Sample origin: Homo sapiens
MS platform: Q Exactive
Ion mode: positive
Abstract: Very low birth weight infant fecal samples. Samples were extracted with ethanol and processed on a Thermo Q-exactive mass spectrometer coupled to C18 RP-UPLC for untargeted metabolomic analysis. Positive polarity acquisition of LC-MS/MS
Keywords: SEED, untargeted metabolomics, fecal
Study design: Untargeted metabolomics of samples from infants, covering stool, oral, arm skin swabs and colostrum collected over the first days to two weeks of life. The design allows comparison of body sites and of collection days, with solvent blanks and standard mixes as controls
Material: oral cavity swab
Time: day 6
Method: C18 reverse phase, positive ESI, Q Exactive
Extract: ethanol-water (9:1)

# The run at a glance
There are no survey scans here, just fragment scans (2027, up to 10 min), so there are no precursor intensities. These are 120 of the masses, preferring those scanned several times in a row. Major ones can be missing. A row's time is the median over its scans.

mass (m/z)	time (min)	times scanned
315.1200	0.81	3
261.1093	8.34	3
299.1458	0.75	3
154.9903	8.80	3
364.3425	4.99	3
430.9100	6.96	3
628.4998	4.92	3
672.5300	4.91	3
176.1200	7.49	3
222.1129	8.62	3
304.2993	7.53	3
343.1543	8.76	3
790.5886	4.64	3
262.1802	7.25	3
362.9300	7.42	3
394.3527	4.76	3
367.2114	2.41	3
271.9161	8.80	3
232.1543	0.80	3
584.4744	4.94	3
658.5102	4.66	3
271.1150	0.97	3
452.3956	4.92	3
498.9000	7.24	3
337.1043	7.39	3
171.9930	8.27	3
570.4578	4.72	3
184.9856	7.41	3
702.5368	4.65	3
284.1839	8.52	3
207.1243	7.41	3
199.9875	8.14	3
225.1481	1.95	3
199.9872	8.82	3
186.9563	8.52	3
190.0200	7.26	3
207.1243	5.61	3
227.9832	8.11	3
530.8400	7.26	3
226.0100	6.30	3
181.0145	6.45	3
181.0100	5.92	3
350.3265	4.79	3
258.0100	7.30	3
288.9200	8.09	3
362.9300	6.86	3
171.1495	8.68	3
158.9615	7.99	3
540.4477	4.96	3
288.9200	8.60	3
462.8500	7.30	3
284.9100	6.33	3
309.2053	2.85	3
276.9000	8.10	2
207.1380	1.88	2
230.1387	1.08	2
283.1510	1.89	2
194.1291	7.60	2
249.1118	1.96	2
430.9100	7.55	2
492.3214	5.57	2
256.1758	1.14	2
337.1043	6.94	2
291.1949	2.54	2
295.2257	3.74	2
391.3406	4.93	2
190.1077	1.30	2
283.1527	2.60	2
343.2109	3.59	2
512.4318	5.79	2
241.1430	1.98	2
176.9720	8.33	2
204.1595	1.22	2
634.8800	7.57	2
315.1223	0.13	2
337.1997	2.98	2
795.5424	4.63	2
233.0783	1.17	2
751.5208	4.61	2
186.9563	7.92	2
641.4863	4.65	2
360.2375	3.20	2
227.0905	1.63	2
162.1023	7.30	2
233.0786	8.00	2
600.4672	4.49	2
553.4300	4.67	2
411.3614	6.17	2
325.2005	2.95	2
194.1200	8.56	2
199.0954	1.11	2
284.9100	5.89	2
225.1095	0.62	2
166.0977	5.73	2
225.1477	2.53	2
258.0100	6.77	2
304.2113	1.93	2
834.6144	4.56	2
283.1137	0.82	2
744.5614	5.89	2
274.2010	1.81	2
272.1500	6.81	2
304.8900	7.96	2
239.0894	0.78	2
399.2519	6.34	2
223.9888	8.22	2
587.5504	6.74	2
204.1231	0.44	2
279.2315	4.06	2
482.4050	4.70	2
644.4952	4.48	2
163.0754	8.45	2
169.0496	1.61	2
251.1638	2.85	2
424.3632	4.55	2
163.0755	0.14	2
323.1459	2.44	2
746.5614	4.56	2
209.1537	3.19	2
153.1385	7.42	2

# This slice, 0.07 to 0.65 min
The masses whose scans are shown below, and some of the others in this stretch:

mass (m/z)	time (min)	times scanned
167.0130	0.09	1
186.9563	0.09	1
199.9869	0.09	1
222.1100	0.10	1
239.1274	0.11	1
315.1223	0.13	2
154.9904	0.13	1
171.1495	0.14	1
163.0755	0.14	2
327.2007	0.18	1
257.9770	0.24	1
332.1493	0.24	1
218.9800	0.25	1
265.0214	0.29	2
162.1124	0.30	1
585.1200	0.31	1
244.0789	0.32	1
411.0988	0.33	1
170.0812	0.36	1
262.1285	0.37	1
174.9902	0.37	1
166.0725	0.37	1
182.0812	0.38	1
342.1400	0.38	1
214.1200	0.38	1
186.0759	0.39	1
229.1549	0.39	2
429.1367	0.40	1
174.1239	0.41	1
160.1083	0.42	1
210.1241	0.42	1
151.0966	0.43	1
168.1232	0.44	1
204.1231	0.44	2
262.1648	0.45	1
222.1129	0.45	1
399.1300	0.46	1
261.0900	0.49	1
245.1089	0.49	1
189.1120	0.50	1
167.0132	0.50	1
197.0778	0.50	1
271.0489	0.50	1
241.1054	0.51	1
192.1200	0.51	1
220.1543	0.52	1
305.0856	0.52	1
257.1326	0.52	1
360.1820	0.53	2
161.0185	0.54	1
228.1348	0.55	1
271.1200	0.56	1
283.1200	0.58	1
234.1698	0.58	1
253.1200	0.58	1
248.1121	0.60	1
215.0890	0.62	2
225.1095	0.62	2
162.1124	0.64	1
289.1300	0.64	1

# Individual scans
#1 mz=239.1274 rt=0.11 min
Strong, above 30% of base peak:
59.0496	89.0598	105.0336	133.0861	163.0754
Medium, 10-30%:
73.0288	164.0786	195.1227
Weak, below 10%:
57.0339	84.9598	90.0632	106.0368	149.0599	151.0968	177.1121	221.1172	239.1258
C13H19O4+; most likely C13H18O4 as [M+H]+. No structure assigned.
Peak assignments:
  59.0496 C3H7O+ (C10H12O3 lost)
  73.0288 C3H5O2+ (C10H14O2 lost)
  89.0598 C4H9O2+ (C9H10O2 lost)
  105.0336 C7H5O+ (C6H14O3 lost)
  133.0861 C6H13O3+ (C7H6O lost)
  149.0599 C9H9O2+ (C4H10O2 lost)
  163.0754 C10H11O2+ (C3H8O2 lost)
  239.1258 C13H19O4+ precursor
Chance of each structure for C13H18O4 [M+H]+:
  2-[2-(2-methoxyethoxy)ethoxy]-1-phenylethanone, COCCOCCOCC(=O)c1ccccc1 0.14
  1-(2-hydroxypropoxy)propan-2-yl benzoate, CC(O)COCC(C)OC(=O)c1ccccc1 0.09
  other 0.77

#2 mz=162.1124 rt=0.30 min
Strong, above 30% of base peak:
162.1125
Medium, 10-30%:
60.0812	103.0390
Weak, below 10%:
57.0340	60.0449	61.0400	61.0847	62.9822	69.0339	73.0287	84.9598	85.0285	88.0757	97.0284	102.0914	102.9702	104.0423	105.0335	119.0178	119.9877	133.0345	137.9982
The ion is C7H16NO3+.
Peak assignments:
  60.0812 C3H10N+ (C4H6O3 lost)
  69.0339 C4H5O+
  85.0285 C4H5O2+
  88.0757 C4H10NO+ (C3H6O2 lost)
  102.0914 C5H12NO+ (C2H4O2 lost)
  103.0390 C4H7O3+ (C3H9N lost)
  162.1125 C7H16NO3+ precursor

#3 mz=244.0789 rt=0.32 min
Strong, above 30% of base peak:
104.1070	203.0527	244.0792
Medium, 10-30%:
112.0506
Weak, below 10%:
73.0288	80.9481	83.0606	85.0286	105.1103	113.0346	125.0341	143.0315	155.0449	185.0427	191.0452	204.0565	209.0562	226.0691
C8H15NNaO6+; most likely C8H15NO6 as [M+Na]+. No structure assigned. Likely class: Organooxygen compounds.
Peak assignments:
  104.1070 C5H14NO+ (C3HNaO5 lost)
  203.0527 C6H12NaO6+ (C2H3N lost)
  226.0691 C8H13NNaO5+ (H2O lost)
  244.0792 C8H15NNaO6+ precursor
Chance of each structure for C8H15NO6 [M+Na]+:
  N-acetylglucosamine, CC(=O)NC1C(O)OC(CO)C(O)C1O 0.06
  N#CCC(O)C(O)C(O)C(O)C(O)CO (in silico) 0.05
  N-Acetyl-D-Mannosamine, CC(=O)NC(C=O)C(O)C(O)C(O)CO 0.04
  2-ethanimidoyl-6-(hydroxymethyl)oxane-2,3,4,5-tetrol, CC(=N)C1(O)OC(CO)C(O)C(O)C1O 0.03
  other 0.82

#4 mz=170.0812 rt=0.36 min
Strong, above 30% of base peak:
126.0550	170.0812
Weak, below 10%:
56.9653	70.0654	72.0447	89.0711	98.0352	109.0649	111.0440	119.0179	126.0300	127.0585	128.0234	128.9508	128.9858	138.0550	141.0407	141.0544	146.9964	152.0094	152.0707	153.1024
The ion is C8H12NO3+.
Peak assignments:
  126.0300 C6H6O3+•
  126.0550 C6H8NO2+ (C2H4O lost)
  138.0550 C7H8NO2+ (CH4O lost)
  141.0544 C7H9O3+ (CH3N lost)
  152.0707 C8H10NO2+ (H2O lost)
  170.0812 C8H12NO3+ precursor
Chance of each structure for C8H12NO3 [M+H]+:
  1-(2-hydroxyethyl)-2-methylpyridin-1-ium-3,4-diol, Cc1c(O)c(O)cc[n+]1CCO 0.31
  other 0.69

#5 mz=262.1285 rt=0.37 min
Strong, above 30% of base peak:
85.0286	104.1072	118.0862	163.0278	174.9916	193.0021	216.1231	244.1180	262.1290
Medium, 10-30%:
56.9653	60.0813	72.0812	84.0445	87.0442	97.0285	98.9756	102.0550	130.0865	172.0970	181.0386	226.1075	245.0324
Lipid: CAR 4:1;O2 (C11H19NO6, [M+H]+).
Peak assignments:
  60.0813 C3H10N+
  72.0812 C4H10N+ (C7H10O6 lost)
  84.0445 C4H6NO+ (C7H14O5 lost)
  85.0286 C4H5O2+ (C7H15NO4 lost)
  87.0442 C4H7O2+ (C7H13NO4 lost)
  97.0285 C5H5O2+ (C6H15NO4 lost)
  102.0550 C4H8NO2+ (C7H12O4 lost)
  104.1072 C5H14NO+ (C6H6O5 lost)
  118.0862 C5H12NO2+ (C6H8O4 lost)
  130.0865 C6H12NO2+ (C5H8O4 lost)
  172.0970 C8H14NO3+ (C3H6O3 lost)
  216.1231 C10H18NO4+ (CH2O2 lost)
  226.1075 C11H16NO4+ (2 H2O lost)
  244.1180 C11H18NO5+ (H2O lost)
  262.1290 C11H20NO6+ precursor

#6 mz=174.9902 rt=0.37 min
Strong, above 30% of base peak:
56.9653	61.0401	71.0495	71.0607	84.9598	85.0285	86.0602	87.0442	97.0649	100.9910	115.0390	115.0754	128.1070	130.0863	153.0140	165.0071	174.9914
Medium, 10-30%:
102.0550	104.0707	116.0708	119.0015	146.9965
Neutral losses: CO to 146.9965, C2H2O3 to 100.9910.

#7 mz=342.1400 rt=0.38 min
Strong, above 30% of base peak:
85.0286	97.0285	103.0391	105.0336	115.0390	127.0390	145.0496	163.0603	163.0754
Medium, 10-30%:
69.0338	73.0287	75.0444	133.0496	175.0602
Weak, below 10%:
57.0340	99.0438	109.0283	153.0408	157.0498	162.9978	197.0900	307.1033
C12H24NO10+; most likely C12H20O10 as [M+NH4]+. No structure assigned.
Peak assignments:
  57.0340 C3H5O+
  69.0338 C4H5O+
  73.0287 C3H5O2+
  75.0444 C3H7O2+
  85.0286 C4H5O2+
  97.0285 C5H5O2+
  99.0438 C5H7O2+
  103.0391 C4H7O3+
  105.0336 C7H5O+
  109.0283 C6H5O2+
  115.0390 C5H7O3+
  127.0390 C6H7O3+
  133.0496 C5H9O4+
  145.0496 C6H9O4+ (C6H15NO6 lost)
  157.0498 C7H9O4+
  163.0603 C6H11O5+ (C6H13NO5 lost)
  163.0754 C10H11O2+
  175.0602 C7H11O5+ (C5H13NO5 lost)
  307.1033 C12H19O9+ (H2O + NH3 lost)

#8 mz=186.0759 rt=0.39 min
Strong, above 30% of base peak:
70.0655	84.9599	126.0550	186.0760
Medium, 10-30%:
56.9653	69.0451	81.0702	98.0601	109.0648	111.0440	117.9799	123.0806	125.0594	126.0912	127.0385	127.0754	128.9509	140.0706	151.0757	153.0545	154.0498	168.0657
The ion is C8H12NO4+.
Peak assignments:
  70.0655 C4H8N+ (C4H4O4 lost)
  81.0702 C6H9+ (C2H3NO4 lost)
  98.0601 C5H8NO+ (C3H4O3 lost)
  109.0648 C7H9O+ (CH3NO3 lost)
  111.0440 C6H7O2+ (C2H5NO2 lost)
  125.0594 C7H9O2+ (CH3NO2 lost)
  126.0550 C6H8NO2+ (C2H4O2 lost)
  127.0385 C6H7O3+ (C2H5NO lost)
  127.0754 C7H11O2+ (CHNO2 lost)
  140.0706 C7H10NO2+ (CH2O2 lost)
  154.0498 C7H8NO3+ (CH4O lost)
  168.0657 C8H10NO3+ (H2O lost)
  186.0760 C8H12NO4+ precursor

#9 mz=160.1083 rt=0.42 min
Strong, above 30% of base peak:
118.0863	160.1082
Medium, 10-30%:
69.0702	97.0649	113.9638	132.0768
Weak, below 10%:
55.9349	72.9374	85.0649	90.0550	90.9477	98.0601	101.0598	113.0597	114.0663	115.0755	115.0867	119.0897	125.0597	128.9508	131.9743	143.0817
C6H14N3O2+; most likely C6H13N3O2 as [M+H]+. No structure assigned.
Peak assignments:
  69.0702 C5H9+ (CH5N3O2 lost)
  85.0649 C5H9O+ (CH5N3O lost)
  90.0550 C3H8NO2+ (C3H6N2 lost)
  101.0598 C5H9O2+ (CH5N3 lost)
  114.0663 C4H8N3O+ (C2H6O lost)
  115.0867 C5H11N2O+ (CH3NO lost)
  118.0863 C5H12NO2+ (CH2N2 lost)
  132.0768 C4H10N3O2+ (C2H4 lost)
  143.0817 C6H11N2O2+ (NH3 lost)
  160.1082 C6H14N3O2+ precursor
Chance of each structure for C6H13N3O2 [M+H]+:
  ethyl 2-[carbamimidoyl(methyl)amino]acetate, CCOC(=O)CN(C)C(=N)N 0.42
  other 0.58

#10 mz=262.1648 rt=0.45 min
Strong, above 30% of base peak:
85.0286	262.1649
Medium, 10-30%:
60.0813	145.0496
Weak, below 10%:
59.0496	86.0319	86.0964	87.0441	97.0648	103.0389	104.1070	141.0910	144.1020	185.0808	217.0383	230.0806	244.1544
CAR 5:0;O, C12H23NO5, [M+H]+; acylcarnitine by its class-specific fragments.
Peak assignments:
  60.0813 C3H10N+
  85.0286 C4H5O2+ (C8H19NO3 lost)
  104.1070 C5H14NO+ (C7H10O4 lost)
  145.0496 C6H9O4+ (C6H15NO lost)
  185.0808 C9H13O4+
  244.1544 C12H22NO4+ (H2O lost)
  262.1649 C12H24NO5+ precursor

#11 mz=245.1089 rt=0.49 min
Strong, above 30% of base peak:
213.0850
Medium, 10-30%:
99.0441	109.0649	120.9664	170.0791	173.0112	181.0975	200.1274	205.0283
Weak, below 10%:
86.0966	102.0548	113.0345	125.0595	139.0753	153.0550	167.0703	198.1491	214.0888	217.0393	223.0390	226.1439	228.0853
Small ions: 102.0548 C4H8NO2+.

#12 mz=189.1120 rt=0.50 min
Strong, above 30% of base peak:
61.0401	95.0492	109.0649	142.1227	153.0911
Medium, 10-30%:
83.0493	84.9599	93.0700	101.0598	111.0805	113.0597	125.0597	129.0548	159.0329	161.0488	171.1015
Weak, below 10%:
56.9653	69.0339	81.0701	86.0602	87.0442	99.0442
C9H17O4+; most likely C9H16O4 as [M+H]+. No structure assigned.
Peak assignments:
  69.0339 C4H5O+ (C5H12O3 lost)
  81.0701 C6H9+ (C3H8O4 lost)
  83.0493 C5H7O+ (C4H10O3 lost)
  87.0442 C4H7O2+ (C5H10O2 lost)
  93.0700 C7H9+
  95.0492 C6H7O+
  99.0442 C5H7O2+ (C4H10O2 lost)
  101.0598 C5H9O2+ (C4H8O2 lost)
  109.0649 C7H9O+
  111.0805 C7H11O+ (C2H6O3 lost)
  113.0597 C6H9O2+ (C3H8O2 lost)
  125.0597 C7H9O2+
  129.0548 C6H9O3+ (C3H8O lost)
  153.0911 C9H13O2+ (2 H2O lost)
  171.1015 C9H15O3+ (H2O lost)

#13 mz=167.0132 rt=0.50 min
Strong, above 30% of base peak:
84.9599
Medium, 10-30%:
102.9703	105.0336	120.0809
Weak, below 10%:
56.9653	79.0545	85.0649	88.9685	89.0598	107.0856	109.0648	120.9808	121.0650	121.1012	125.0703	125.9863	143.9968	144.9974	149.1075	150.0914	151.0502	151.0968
Likely inorganic or metal-containing ion.

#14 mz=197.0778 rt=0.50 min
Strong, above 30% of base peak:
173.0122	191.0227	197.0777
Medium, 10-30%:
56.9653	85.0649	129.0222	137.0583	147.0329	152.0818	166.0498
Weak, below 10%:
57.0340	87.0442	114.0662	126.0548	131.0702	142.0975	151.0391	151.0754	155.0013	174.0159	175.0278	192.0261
Ion formula probably C8H14NaO4+. This scan alone may not settle the call. Much of the strong signal is not assigned to this ion.

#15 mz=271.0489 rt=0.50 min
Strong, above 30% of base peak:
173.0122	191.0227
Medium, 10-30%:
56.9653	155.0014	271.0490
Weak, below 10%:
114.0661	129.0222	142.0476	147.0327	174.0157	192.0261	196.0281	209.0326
Likely metal adduct ion.

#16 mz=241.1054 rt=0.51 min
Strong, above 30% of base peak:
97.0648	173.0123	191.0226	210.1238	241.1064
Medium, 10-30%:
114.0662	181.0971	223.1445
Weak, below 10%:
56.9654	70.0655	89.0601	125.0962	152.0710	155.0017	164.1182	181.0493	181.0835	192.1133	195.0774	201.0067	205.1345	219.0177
Ion formula probably C10H18NaO5+. This ion alone may not settle the call.

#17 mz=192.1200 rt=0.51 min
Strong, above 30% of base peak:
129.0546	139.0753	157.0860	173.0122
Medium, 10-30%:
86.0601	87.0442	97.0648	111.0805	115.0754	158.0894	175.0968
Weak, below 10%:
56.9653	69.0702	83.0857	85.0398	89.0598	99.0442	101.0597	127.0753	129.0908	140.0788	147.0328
Unknown.

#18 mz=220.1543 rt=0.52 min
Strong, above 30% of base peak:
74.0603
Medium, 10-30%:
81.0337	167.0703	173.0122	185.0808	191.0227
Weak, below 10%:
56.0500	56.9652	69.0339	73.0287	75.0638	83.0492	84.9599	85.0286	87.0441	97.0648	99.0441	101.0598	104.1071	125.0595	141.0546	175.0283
C10H22NO4+; most likely C10H21NO4 as [M+H]+. No structure assigned. This scan alone may not settle the call.
Peak assignments:
  56.0500 C3H6N+ (C7H16O4 lost)
  73.0287 C3H5O2+ (C7H17NO2 lost)
  74.0603 C3H8NO+ (C7H14O3 lost)
  81.0337 C5H5O+
  87.0441 C4H7O2+ (C6H15NO2 lost)
  97.0648 C6H9O+
  99.0441 C5H7O2+
  101.0598 C5H9O2+ (C5H13NO2 lost)
  104.1071 C5H14NO+ (C5H8O3 lost)
  125.0595 C7H9O2+

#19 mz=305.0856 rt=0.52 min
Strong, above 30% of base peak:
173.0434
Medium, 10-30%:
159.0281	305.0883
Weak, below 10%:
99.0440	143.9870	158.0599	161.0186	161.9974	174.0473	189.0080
C11H14N4NaO5+; most likely C11H14N4O5 as [M+Na]+. No structure assigned.
Peak assignments:
  158.0599 C10H8NO+ (CH6N3NaO4 lost)
  159.0281 C5H4N4NaO+ (C6H10O4 lost)
  173.0434 C6H6N4NaO+ (C5H8O4 lost)
  305.0883 C11H14N4NaO5+ precursor
Chance of each structure for C11H14N4O5 [M+Na]+:
  1-Methylinosine, Cn1cnc2c(ncn2C2OC(CO)C(O)C2O)c1=O 0.07
  6-O-methylinosine, COc1ncnc2c1ncn2C1OC(CO)C(O)C1O 0.03
  other 0.90

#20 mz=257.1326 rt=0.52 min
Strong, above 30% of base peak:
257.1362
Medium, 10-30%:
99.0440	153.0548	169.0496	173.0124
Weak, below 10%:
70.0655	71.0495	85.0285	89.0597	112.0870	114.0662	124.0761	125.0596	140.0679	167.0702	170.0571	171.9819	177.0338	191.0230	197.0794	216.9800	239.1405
Small ions: 89.0597 C4H9O2+, 85.0285 C4H5O2+, 70.0655 C4H8N+. Commonly read as 89.0597 (polyethylene glycol unit), 70.0655 (proline immonium), though other structures fit.

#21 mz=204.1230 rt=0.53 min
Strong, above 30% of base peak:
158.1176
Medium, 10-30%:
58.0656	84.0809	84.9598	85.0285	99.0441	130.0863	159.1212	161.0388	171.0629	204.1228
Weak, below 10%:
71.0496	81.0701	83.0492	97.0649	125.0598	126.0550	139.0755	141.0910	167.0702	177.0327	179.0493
The ion is C9H18NO4+. Likely class: Carboxylic acids and derivatives.
Peak assignments:
  58.0656 C3H8N+ (C6H10O4 lost)
  71.0496 C4H7O+ (C5H11NO3 lost)
  81.0701 C6H9+ (C3H9NO4 lost)
  83.0492 C5H7O+ (C4H11NO3 lost)
  84.0809 C5H10N+ (C4H8O4 lost)
  85.0285 C4H5O2+ (C5H13NO2 lost)
  97.0649 C6H9O+ (C3H9NO3 lost)
  99.0441 C5H7O2+ (C4H11NO2 lost)
  125.0598 C7H9O2+
  126.0550 C6H8NO2+
  130.0863 C6H12NO2+ (C3H6O2 lost)
  139.0755 C8H11O2+
  141.0910 C8H13O2+ (CH5NO2 lost)
  158.1176 C8H16NO2+ (CH2O2 lost)
  204.1228 C9H18NO4+ precursor

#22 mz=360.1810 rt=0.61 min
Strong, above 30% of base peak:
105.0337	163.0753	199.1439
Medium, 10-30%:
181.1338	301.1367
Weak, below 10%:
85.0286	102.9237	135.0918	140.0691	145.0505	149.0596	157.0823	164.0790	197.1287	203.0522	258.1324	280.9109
The ion is C20H26NO5+.
Peak assignments:
  85.0286 C4H5O2+
  105.0337 C7H5O+
  149.0596 C9H9O2+
  163.0753 C10H11O2+ (C10H15NO3 lost)
  258.1324 C12H20NO5+ (C8H6 lost)

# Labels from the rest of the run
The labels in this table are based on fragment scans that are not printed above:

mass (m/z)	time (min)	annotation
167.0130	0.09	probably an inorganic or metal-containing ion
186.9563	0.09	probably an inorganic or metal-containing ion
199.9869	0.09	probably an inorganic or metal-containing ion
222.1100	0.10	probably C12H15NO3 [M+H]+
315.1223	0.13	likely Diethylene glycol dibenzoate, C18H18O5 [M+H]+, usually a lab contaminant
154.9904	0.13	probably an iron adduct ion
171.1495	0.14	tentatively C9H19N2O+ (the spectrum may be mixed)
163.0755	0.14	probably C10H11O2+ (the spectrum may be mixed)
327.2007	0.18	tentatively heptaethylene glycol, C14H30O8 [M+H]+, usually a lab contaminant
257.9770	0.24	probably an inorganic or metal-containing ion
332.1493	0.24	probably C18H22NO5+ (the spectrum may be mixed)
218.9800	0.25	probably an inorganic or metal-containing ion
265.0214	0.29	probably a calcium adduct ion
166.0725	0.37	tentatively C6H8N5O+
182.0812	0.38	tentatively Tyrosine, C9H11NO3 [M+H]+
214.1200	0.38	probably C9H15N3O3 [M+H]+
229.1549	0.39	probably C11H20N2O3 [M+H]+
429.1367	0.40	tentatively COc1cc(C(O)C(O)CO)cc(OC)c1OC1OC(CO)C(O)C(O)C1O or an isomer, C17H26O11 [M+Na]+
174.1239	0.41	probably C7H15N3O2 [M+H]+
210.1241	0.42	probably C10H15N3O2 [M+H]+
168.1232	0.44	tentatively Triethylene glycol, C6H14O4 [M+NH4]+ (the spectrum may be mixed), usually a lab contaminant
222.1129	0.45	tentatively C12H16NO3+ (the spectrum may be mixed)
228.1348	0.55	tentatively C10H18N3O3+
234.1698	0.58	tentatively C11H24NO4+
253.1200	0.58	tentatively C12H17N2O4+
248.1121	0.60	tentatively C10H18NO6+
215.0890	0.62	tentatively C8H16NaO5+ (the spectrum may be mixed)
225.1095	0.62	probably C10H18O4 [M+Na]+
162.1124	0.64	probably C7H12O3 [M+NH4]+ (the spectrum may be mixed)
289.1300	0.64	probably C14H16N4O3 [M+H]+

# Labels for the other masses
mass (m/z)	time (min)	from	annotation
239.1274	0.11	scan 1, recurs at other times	probably C13H18O4 [M+H]+ (perhaps background, or a peak's tail)
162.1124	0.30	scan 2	C7H16NO3+
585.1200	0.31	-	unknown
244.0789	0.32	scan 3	probably C8H15NO6 [M+Na]+
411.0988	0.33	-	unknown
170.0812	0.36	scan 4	C8H12NO3+
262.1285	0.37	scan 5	CAR 4:1;O2, C11H19NO6 [M+H]+
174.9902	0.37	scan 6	unknown
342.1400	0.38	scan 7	probably C12H20O10 [M+NH4]+
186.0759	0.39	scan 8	C8H12NO4+
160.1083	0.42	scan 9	probably C6H13N3O2 [M+H]+
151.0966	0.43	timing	probably [M+H]+ of the molecule that gives 168.1232 (tentatively Triethylene glycol), usually a lab contaminant
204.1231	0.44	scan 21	C9H18NO4+
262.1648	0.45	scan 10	CAR 5:0;O, C12H23NO5 [M+H]+
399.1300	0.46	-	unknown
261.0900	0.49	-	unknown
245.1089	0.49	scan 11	unknown
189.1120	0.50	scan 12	probably C9H16O4 [M+H]+
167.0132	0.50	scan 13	probably an inorganic or metal-containing ion
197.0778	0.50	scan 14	tentatively C8H14NaO4+ (the spectrum may be mixed)
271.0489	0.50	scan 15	probably a metal adduct ion
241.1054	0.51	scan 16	tentatively C10H18NaO5+
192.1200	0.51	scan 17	unknown
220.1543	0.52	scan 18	probably C10H21NO4 [M+H]+
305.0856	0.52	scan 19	probably C11H14N4O5 [M+Na]+
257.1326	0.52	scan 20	unknown
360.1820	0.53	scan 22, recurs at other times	C20H26NO5+ (perhaps background, or a peak's tail)
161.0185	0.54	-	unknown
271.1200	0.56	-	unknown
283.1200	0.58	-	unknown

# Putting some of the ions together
- At 0.44 min, 2 masses probably come from one molecule, tentatively Triethylene glycol (C6H14O4), usually a lab contaminant: 168.1232 [M+NH4]+ and 151.0966 [M+H]+.